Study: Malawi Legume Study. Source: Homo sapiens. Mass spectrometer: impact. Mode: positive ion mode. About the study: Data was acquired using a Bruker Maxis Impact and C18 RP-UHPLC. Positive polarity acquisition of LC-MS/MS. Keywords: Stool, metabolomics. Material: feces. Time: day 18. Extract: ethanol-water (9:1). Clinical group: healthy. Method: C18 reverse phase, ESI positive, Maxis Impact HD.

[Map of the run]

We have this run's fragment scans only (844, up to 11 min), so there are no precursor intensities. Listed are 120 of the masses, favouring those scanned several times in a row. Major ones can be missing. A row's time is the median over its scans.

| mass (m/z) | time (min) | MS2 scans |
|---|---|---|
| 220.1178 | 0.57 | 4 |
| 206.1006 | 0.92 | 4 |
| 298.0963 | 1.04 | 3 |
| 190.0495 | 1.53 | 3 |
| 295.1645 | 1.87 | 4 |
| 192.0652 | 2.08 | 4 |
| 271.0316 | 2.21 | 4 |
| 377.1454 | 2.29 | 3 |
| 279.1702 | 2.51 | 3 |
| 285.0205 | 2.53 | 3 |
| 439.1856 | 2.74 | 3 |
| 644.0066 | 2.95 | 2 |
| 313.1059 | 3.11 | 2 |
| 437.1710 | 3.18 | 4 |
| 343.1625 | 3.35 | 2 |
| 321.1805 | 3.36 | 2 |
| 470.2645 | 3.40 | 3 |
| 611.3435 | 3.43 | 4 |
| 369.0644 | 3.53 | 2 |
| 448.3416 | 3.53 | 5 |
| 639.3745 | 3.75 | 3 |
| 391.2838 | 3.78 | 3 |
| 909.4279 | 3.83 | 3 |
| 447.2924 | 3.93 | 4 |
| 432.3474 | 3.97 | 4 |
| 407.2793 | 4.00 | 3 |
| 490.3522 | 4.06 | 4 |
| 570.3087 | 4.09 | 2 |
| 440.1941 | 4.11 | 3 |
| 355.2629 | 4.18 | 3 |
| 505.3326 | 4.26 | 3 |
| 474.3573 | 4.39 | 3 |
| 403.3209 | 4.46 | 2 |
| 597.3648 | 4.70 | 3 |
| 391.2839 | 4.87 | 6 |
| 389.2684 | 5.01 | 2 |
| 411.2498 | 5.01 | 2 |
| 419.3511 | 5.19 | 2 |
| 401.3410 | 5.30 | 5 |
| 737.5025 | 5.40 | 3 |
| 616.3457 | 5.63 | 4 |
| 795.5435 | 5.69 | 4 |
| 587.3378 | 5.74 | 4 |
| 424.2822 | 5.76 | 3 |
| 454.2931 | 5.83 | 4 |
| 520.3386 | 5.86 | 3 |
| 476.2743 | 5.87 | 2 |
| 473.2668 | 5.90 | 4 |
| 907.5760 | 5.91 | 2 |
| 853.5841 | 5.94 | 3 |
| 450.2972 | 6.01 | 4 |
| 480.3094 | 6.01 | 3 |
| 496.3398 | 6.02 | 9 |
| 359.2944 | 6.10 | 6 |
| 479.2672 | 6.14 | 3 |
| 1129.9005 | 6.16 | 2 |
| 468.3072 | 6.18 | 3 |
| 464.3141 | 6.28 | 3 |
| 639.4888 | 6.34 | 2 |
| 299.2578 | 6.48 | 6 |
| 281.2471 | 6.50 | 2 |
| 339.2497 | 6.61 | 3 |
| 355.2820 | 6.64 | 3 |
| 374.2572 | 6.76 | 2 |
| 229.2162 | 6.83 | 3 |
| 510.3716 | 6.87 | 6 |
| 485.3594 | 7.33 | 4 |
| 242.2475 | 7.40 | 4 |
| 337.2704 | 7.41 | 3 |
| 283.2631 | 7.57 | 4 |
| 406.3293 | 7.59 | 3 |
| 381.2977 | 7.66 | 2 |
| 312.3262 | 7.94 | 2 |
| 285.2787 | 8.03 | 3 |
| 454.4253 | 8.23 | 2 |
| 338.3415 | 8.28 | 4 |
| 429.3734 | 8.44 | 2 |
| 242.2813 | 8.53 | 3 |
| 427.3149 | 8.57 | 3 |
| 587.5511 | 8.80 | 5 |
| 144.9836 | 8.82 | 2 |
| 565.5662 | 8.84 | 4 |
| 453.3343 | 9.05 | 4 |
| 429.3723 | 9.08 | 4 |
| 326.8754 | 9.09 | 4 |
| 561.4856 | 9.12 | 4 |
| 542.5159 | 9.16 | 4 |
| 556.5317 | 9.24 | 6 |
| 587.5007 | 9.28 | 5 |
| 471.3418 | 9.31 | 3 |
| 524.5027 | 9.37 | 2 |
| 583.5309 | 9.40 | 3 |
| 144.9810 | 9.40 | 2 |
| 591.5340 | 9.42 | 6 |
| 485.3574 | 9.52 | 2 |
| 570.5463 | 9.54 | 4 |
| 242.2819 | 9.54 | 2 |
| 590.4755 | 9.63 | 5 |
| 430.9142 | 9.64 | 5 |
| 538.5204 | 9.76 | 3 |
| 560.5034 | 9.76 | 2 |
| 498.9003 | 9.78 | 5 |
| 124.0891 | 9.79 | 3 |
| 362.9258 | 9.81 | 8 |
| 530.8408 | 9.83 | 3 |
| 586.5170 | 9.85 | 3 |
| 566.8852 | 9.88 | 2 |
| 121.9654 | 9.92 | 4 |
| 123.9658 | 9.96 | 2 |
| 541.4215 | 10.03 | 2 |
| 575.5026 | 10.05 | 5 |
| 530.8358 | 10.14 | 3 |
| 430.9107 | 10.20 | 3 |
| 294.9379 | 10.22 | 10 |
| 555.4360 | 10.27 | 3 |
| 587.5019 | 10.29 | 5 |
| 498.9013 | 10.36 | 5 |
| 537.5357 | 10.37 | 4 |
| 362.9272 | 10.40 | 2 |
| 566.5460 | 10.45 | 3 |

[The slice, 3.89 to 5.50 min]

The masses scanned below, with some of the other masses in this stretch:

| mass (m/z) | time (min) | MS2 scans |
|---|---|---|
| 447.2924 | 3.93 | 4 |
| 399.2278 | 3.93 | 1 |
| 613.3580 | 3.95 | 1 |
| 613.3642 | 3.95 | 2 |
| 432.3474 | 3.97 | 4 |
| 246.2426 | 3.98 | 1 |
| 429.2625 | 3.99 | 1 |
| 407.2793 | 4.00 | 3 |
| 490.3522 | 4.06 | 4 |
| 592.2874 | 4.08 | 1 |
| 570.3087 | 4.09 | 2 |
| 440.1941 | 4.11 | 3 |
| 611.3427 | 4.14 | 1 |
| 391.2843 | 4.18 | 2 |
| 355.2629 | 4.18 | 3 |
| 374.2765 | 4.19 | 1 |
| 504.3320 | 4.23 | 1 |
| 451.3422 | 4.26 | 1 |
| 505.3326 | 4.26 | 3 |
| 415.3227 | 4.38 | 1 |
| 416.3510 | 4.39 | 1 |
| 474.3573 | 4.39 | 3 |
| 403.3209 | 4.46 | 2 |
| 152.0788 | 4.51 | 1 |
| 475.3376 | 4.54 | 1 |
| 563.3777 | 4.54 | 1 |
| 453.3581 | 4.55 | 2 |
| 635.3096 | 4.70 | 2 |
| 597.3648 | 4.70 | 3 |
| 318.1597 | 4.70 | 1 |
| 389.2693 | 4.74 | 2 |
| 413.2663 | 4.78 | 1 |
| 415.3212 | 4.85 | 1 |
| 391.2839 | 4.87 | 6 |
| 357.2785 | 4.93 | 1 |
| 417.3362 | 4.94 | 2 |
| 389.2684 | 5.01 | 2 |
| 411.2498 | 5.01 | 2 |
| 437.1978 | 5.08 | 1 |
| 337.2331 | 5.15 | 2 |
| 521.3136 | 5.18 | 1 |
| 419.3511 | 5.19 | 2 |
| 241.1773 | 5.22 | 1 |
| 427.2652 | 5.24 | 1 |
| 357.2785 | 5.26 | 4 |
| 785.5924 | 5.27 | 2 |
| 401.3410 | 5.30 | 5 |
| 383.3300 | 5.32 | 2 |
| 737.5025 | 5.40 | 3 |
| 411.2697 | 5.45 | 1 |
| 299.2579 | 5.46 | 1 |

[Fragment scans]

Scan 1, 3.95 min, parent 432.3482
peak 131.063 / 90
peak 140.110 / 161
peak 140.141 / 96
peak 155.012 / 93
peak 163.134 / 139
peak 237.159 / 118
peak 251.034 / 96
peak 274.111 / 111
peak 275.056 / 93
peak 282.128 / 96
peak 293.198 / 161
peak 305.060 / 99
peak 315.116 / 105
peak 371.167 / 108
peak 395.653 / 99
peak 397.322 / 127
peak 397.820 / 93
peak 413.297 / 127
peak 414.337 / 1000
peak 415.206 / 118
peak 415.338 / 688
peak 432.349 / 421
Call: The ion is C27H46NO3+.

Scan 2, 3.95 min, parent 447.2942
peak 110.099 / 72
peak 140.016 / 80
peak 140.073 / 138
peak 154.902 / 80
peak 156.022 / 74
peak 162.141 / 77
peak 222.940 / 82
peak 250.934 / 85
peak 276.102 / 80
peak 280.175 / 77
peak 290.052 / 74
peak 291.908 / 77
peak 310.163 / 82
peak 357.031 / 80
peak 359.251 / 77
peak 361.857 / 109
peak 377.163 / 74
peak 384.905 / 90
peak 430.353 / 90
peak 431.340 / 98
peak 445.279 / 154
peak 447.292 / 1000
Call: Ion formula probably C21H44NaO8+. This ion alone may not settle the call.

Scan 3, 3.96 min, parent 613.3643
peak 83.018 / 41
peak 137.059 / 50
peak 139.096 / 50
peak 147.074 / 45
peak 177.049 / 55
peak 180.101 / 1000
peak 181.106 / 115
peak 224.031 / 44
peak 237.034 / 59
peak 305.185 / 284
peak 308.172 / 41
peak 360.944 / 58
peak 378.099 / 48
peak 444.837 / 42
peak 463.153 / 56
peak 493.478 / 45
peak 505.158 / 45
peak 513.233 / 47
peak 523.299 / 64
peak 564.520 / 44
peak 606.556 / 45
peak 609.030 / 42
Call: Ion formula probably C33H49N4O7+. A better scan would help confirm this.
Peaks: 513.233 C26H33N4O7+ | 308.172 C13H26NO7+ | 305.185 C17H25N2O3+ | 224.031 C8H6N3O5+ | 180.101 C10H14NO2+ | 177.049 C5H9N2O5+ | 137.059 C8H9O2+

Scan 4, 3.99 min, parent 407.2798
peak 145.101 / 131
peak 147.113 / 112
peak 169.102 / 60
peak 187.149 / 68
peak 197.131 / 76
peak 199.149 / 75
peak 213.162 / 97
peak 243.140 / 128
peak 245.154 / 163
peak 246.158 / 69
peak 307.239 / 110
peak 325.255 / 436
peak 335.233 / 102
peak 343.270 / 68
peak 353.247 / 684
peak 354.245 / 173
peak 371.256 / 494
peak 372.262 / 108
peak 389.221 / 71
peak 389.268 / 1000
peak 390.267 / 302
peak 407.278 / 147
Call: [M+H]+ of C24H38O5; best candidate, uncertain: 3-alpha-7-beta-12-keto, CC(CCC(=O)O)C1CCC2C3C(O)CC4CC(O)CCC4(C)C3CC(=O)C12C. Class: Steroids and steroid derivatives.
Peaks: 407.278 C24H39O5+ (precursor) | 389.268 C24H37O4+ (loss of H2O) | 371.256 C24H35O3+ (loss of 2 H2O) | 353.247 C24H33O2+ (loss of 3 H2O) | 325.255 C23H33O+ | 245.154 C16H21O2+ | 199.149 C15H19+ | 187.149 C14H19+ | 169.102 C13H13+ | 145.101 C11H13+
Chance of each structure for C24H38O5 [M+H]+: 0.55 3-alpha-7-beta-12-keto, CC(CCC(=O)O)C1CCC2C3C(O)CC4CC(O)CCC4(C)C3CC(=O)C12C | 0.05 3alpha,12beta-Dihydroxy-11-oxo-5beta-cholan-24-oic Acid, CC(CCC(=O)O)C1CCC2C3CCC4CC(O)CCC4(C)C3C(=O)C(O)C12C | 0.04 CC(CCC(=O)O)C1CC(=O)C2C3CCC4CC(O)CCC4(C)C3CC(O)C12C | 0.36 not listed

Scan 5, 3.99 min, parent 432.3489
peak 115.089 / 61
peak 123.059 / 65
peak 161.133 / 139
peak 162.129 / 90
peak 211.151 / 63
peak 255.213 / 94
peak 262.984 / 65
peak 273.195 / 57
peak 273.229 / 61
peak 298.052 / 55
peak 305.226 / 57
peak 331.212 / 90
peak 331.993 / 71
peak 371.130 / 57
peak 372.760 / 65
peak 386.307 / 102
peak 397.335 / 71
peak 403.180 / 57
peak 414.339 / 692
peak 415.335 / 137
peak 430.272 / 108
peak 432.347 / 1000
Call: Ion formula probably C27H46NO3+.
Peaks: 432.347 C27H46NO3+ (precursor) | 414.339 C27H44NO2+ (loss of H2O) | 386.307 C25H40NO2+ (loss of C2H6O) | 255.213 C19H27+ | 162.129 C11H16N+ | 161.133 C12H17+

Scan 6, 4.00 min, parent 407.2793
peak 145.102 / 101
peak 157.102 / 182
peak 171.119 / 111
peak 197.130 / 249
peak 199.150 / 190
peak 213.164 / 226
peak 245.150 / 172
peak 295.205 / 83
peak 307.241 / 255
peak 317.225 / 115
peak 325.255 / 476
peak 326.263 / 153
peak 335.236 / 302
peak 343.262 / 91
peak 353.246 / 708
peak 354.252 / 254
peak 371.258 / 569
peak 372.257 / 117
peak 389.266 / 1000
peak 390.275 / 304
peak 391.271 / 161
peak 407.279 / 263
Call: [M+H]+ of C24H38O5; probably 3-alpha-7-beta-12-keto, CC(CCC(=O)O)C1CCC2C3C(O)CC4CC(O)CCC4(C)C3CC(=O)C12C or a near isomer. Class: Steroids and steroid derivatives.
Peaks: 407.279 C24H39O5+ (precursor) | 389.266 C24H37O4+ (loss of H2O) | 371.258 C24H35O3+ (loss of 2 H2O) | 353.246 C24H33O2+ (loss of 3 H2O) | 343.262 C23H35O2+ (loss of CH2O2 + H2O) | 335.236 C24H31O+ | 317.225 C24H29+ | 307.241 C23H31+ | 295.205 C21H27O+ | 213.164 C16H21+ | 157.102 C12H13+ | 145.102 C11H13+
Chance of each structure for C24H38O5 [M+H]+: 0.24 3-alpha-7-beta-12-keto, CC(CCC(=O)O)C1CCC2C3C(O)CC4CC(O)CCC4(C)C3CC(=O)C12C | 0.09 CC(CCC(=O)O)C1CCC2C3C(=O)CC4CC(O)CCC4(C)C3C(O)CC12C | 0.08 3alpha,12beta-Dihydroxy-11-oxo-5beta-cholan-24-oic Acid, CC(CCC(=O)O)C1CCC2C3CCC4CC(O)CCC4(C)C3C(=O)C(O)C12C | 0.03 CC(CCC(=O)O)C1CC(=O)C2C3CCC4CC(O)CCC4(C)C3CC(O)C12C | 0.56 not listed

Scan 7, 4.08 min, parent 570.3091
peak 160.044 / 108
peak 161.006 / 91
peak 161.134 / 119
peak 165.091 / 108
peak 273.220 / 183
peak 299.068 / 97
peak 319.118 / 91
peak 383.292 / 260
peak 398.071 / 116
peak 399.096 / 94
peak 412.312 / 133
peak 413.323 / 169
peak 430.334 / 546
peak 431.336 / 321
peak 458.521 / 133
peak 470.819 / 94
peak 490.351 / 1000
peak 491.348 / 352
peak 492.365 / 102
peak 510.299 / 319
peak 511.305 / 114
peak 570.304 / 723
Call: Neutral losses: SO3 to 490.351.

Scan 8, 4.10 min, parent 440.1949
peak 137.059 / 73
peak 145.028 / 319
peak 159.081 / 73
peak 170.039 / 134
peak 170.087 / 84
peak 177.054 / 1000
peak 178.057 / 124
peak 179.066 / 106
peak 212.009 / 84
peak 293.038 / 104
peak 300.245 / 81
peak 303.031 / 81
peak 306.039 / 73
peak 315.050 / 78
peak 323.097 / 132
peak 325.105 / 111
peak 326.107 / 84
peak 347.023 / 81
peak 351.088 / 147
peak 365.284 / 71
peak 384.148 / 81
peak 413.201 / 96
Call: Ion formula probably C21H30NO9+. A better scan would help confirm this.
Peaks: 325.105 C19H17O5+ | 177.054 C10H9O3+ | 159.081 C11H11O+ | 145.028 C9H5O2+ | 137.059 C8H9O2+

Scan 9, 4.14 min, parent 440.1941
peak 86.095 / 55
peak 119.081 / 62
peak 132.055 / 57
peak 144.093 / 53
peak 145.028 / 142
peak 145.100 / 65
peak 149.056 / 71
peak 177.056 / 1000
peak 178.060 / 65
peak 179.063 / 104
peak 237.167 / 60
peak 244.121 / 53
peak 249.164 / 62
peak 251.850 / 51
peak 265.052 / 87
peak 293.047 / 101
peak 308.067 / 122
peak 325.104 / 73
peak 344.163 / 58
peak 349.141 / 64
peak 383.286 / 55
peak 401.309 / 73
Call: Ion formula probably C21H30NO9+. A better scan would help confirm this.
Peaks: 249.164 C19H21+ | 177.056 C10H9O3+ | 145.028 C9H5O2+

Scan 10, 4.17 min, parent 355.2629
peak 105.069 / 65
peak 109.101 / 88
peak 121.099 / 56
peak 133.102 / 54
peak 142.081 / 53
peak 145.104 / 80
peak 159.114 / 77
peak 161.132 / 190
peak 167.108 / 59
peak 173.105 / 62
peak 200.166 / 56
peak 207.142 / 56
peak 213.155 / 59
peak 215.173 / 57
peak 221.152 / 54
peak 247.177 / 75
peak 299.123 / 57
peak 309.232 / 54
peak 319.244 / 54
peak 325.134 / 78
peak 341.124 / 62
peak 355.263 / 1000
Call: Ion formula probably C24H35O2+. Possibly formed in the source.

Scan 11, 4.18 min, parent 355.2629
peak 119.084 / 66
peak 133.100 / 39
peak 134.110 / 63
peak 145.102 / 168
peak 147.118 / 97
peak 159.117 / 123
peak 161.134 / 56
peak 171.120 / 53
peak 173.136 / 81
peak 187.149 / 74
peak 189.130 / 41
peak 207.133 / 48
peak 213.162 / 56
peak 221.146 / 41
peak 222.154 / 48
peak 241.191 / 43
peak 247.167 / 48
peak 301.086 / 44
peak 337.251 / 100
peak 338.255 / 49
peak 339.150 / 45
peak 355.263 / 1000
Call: The ion is C24H35O2+. Possibly formed in the source.

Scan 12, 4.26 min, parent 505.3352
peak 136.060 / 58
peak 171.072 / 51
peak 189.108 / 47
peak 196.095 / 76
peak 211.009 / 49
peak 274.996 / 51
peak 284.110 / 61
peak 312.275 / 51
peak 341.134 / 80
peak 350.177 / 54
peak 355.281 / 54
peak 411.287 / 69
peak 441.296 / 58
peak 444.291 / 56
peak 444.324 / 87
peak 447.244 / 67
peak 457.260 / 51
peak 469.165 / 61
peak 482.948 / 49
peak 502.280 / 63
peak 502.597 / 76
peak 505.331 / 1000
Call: The ion is C24H50NaO9+. This ion alone may not settle the call.

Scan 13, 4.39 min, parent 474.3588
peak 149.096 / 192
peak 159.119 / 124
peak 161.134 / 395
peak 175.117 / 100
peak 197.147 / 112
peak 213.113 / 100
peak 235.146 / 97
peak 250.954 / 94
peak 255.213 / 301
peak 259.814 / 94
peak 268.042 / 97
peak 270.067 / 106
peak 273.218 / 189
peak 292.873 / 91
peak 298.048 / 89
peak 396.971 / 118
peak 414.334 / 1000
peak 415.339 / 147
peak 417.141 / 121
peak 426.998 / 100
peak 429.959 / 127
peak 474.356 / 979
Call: Ion formula probably C29H48NO4+. Class: Steroids and steroid derivatives.
Peaks: 474.356 C29H48NO4+ (precursor) | 414.334 C27H44NO2+ (loss of C2H4O2) | 255.213 C19H27+ | 213.113 C11H17O4+ | 161.134 C12H17+ | 149.096 C10H13O+

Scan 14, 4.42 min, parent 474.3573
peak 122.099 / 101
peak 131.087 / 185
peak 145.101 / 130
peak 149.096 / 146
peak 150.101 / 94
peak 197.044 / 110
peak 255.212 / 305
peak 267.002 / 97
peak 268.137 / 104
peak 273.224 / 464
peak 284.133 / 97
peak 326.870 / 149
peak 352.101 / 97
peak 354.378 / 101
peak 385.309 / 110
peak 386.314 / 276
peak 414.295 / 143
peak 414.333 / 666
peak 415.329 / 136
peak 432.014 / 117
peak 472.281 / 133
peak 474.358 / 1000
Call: The ion is C29H48NO4+. A better scan would help confirm this.

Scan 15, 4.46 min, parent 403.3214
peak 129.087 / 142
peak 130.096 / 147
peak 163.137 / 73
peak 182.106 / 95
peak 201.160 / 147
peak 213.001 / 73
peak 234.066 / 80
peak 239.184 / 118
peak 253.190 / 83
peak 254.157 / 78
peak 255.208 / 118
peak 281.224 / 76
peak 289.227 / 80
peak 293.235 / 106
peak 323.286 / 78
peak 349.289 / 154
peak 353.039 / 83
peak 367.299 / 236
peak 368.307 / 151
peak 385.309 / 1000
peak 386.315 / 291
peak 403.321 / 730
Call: Ion formula probably C26H43O3+.
Peaks: 403.321 C26H43O3+ (precursor) | 385.309 C26H41O2+ (loss of H2O) | 367.299 C26H39O+ (loss of 2 H2O) | 349.289 C26H37+ (loss of 3 H2O)
Chance of each structure: 0.06 CC(CCCC(C)(C)O)C1CCC2C(=CC=C3CC(O)CCC3=O)CCCC21C as [M+H]+ | 0.04 CC(CCCC(C)(C)O)C1CCC2C(=CC=C3CC(O)C(O)C(O)C3)CCCC21C as [M+H-H2O]+ | 0.04 CC(CCCC(C)(C)O)C1CCC2C(C=CC3=CC(O)CC(O)C3)=CCCC21C as [M+H]+ | 0.86 not listed

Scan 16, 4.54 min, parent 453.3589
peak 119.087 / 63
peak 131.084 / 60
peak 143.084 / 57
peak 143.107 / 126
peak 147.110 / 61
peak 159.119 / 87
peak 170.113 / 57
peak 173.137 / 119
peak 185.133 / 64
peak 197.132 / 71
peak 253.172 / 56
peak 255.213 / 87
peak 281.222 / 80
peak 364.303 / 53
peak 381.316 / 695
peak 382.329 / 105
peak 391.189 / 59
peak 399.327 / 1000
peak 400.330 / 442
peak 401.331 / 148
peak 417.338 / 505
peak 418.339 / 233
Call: [M+H]+ of C27H48O5; a weak lead is 5beta-cholestane-3alpha,7alpha,12alpha,24,26-pentol, CC(CO)C(O)CCC(C)C1CCC2C3C(O)CC4CC(O)CCC4(C)C3CC(O)C12C or something close to it. Class: Steroids and steroid derivatives.
Peaks: 417.338 C27H45O3+ (loss of 2 H2O) | 399.327 C27H43O2+ (loss of 3 H2O) | 381.316 C27H41O+ | 197.132 C15H17+ | 185.133 C14H17+ | 143.107 C8H15O2+ | 119.087 C9H11+

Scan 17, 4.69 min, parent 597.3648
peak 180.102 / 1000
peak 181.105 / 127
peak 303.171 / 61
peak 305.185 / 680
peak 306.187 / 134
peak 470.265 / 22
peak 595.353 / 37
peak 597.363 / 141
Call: Likely Stercobilinogen, CCC1C(=O)NC(Cc2[nH]c(Cc3[nH]c(CC4NC(=O)C(C)C4CC)c(C)c3CCC(=O)O)c(CCC(=O)O)c2C)C1C (C33H48N4O6, [M+H]+). Class: Tetrapyrroles and derivatives.
Peaks: 597.363 C33H49N4O6+ (precursor) | 305.185 C17H25N2O3+ | 303.171 C17H23N2O3+ | 180.102 C10H14NO2+
Chance of each structure for C33H48N4O6 [M+H]+: 0.72 Stercobilinogen, CCC1C(=O)NC(Cc2[nH]c(Cc3[nH]c(CC4NC(=O)C(C)C4CC)c(C)c3CCC(=O)O)c(CCC(=O)O)c2C)C1C | 0.28 not listed

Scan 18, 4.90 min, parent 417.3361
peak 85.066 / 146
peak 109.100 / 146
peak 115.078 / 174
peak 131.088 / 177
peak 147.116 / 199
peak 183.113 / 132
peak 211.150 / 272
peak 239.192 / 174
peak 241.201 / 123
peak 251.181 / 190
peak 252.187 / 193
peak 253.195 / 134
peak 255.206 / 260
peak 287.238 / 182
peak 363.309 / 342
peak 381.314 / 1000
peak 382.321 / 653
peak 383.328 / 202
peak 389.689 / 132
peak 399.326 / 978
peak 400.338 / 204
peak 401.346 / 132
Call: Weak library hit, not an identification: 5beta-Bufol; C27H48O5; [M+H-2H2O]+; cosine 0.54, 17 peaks. Tentative formulas, best first: C27H45O3+ 0.88. Assuming C27H45O3+: fragments: 399.326 C27H43O2+, 381.314 C27H41O+, 287.238 C20H31O+, 147.116 C11H15+. Neutral losses: H2O to 399.326, 2 H2O to 381.314.

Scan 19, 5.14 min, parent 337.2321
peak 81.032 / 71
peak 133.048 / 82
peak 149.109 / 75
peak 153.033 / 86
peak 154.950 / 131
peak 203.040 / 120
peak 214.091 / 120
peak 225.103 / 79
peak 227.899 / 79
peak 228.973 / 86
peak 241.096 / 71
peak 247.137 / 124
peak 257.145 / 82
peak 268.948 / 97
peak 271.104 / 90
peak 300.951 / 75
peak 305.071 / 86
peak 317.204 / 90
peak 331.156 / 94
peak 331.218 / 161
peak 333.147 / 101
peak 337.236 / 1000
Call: Ion formula probably C18H34NaO4+. This ion alone may not settle the call.

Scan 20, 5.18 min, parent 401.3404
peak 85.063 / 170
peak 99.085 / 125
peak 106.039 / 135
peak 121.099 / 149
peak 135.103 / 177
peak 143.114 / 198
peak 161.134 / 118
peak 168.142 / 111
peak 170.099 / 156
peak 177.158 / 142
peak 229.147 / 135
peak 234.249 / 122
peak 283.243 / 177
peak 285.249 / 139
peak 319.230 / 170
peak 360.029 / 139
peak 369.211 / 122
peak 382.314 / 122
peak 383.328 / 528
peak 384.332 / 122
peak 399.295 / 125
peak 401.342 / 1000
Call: Ion formula probably C27H45O2+. Much of the strong signal is not assigned to this ion.

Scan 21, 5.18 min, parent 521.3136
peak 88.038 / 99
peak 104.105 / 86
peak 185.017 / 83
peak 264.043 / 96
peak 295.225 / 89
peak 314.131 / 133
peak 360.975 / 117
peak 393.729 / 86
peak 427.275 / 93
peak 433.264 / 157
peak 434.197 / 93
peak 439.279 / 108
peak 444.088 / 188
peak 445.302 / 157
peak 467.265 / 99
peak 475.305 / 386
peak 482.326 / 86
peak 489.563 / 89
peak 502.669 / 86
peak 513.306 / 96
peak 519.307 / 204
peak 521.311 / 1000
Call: Ion formula probably C29H45O8+. A better scan would help confirm this.

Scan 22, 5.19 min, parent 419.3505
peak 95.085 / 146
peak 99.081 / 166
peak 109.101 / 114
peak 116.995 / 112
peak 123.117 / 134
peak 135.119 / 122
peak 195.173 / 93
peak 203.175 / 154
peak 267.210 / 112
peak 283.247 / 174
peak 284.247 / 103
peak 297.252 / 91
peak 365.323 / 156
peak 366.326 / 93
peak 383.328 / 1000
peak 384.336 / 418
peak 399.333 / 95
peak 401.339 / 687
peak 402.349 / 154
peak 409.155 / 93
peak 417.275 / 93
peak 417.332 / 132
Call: Ion formula probably C27H47O3+.
Peaks: 401.339 C27H45O2+ (loss of H2O) | 365.323 C27H41+ (loss of 3 H2O) | 195.173 C13H23O+ | 123.117 C9H15+ | 109.101 C8H13+ | 99.081 C6H11O+ | 95.085 C7H11+
Chance of each structure for C27H46O3 [M+H]+: 0.05 4beta,24S-dihydroxycholesterol, CC(C)C(O)CCC(C)C1CCC2C3CC=C4C(O)C(O)CCC4(C)C3CCC12C | 0.05 cholestan-6-oxo-3,5-diol (LMST01010126), CC(C)CCCC(C)C1CCC2C3CC(=O)C4(O)CC(O)CCC4(C)C3CCC12C | 0.90 not listed

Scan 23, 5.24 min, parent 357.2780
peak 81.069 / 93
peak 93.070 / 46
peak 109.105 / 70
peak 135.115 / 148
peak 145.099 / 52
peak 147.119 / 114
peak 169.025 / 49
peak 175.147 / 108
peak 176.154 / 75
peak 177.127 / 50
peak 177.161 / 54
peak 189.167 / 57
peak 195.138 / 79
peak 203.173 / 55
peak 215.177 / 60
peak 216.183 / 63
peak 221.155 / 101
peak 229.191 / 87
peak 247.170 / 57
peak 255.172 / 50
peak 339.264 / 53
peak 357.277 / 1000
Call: Ion formula probably C24H37O2+.

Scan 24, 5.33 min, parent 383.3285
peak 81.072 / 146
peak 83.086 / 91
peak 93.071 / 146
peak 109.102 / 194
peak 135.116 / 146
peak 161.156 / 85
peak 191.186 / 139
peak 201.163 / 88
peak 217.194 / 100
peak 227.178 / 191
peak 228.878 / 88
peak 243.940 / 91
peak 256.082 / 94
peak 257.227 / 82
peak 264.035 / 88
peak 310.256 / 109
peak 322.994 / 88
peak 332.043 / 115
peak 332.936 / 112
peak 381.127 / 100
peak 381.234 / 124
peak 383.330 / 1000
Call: Ion formula probably C27H43O+. A better scan would help confirm this.

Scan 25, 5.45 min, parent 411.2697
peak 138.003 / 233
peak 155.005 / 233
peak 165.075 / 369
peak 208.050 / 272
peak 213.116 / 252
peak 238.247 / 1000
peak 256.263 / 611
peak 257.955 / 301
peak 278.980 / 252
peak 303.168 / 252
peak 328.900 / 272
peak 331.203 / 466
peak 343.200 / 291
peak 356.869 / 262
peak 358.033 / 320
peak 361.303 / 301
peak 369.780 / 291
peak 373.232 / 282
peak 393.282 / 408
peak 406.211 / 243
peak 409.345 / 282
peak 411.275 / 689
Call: No confident match or formula.

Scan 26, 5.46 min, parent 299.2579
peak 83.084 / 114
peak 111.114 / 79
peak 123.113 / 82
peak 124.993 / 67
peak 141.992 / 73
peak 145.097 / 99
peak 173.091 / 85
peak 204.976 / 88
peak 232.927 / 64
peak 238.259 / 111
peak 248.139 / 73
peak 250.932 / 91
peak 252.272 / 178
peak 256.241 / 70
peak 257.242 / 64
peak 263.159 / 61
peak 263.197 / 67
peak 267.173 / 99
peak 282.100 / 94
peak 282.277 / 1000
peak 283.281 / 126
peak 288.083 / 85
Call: Ion formula probably C18H35O3+. Much of the strong signal is not assigned to this ion.

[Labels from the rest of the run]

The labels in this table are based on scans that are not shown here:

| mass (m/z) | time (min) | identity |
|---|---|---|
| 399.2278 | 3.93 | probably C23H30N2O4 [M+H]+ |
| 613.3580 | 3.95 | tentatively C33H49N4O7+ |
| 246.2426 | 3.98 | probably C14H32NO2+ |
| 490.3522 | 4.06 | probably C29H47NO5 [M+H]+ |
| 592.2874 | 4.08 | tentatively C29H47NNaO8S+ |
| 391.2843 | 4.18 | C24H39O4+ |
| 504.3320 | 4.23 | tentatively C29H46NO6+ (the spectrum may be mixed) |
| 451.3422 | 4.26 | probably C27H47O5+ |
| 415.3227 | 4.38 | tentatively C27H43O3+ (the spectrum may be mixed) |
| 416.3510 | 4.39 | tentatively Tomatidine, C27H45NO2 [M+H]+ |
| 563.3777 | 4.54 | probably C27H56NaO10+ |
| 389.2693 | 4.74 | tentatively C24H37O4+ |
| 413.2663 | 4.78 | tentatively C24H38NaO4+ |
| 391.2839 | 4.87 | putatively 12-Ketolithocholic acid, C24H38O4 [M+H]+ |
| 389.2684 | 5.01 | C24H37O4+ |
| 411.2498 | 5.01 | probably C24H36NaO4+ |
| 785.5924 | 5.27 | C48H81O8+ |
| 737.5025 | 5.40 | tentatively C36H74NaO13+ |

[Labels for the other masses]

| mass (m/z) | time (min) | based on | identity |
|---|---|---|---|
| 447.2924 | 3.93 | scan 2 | tentatively C21H44NaO8+ |
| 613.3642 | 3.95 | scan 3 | tentatively C33H49N4O7+ |
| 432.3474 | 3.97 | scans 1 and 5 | probably C27H46NO3+ |
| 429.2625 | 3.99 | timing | probably [M+Na]+ of the molecule that gives 407.2793 (likely 3-alpha-7-beta-12-keto or an isomer) |
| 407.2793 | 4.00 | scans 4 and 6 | likely 3-alpha-7-beta-12-keto or an isomer, C24H38O5 [M+H]+ |
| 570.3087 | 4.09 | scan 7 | unlabelled |
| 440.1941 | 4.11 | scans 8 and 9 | tentatively C21H30NO9+ |
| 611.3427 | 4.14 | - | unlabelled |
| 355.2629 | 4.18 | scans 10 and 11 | tentatively C24H35O2+ |
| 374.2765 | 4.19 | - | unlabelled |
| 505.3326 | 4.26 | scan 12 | probably C24H50NaO9+ |
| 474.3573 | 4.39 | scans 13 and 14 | tentatively C29H48NO4+ |
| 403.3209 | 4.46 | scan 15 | tentatively C26H43O3+ |
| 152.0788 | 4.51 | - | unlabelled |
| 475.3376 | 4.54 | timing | probably [M+Na]+ of the molecule that gives 453.3581 (C27H48O5) |
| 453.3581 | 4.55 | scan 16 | tentatively 5beta-cholestane-3alpha,7alpha,12alpha,24,26-pentol or an isomer, C27H48O5 [M+H]+ |
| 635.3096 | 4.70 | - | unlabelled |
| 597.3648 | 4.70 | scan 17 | likely Stercobilinogen, C33H48N4O6 [M+H]+ |
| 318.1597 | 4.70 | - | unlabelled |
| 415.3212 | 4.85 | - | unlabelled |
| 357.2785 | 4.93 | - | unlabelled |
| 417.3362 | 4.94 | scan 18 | unlabelled |
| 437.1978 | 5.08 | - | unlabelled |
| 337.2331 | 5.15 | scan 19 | tentatively C18H34NaO4+ |
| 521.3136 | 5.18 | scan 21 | tentatively C29H45O8+ |
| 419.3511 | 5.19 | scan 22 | tentatively C27H47O3+ |
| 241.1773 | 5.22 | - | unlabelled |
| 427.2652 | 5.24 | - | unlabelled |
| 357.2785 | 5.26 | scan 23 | tentatively C24H37O2+ |
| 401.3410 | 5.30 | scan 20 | tentatively C27H45O2+ (the spectrum may be mixed) |
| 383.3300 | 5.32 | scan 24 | tentatively C27H43O+ |
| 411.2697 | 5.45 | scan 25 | unlabelled |
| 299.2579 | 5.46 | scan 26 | tentatively C18H35O3+ (the spectrum may be mixed) |

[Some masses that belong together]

- At 4.00 min, 2 masses probably come from one molecule, likely 3-alpha-7-beta-12-keto or an isomer (C24H38O5): 407.2793 [M+H]+ and 429.2625 [M+Na]+.
- At 4.55 min, 2 masses probably come from one molecule, tentatively 5beta-cholestane-3alpha,7alpha,12alpha,24,26-pentol or an isomer (C27H48O5): 453.3581 [M+H]+ and 475.3376 [M+Na]+.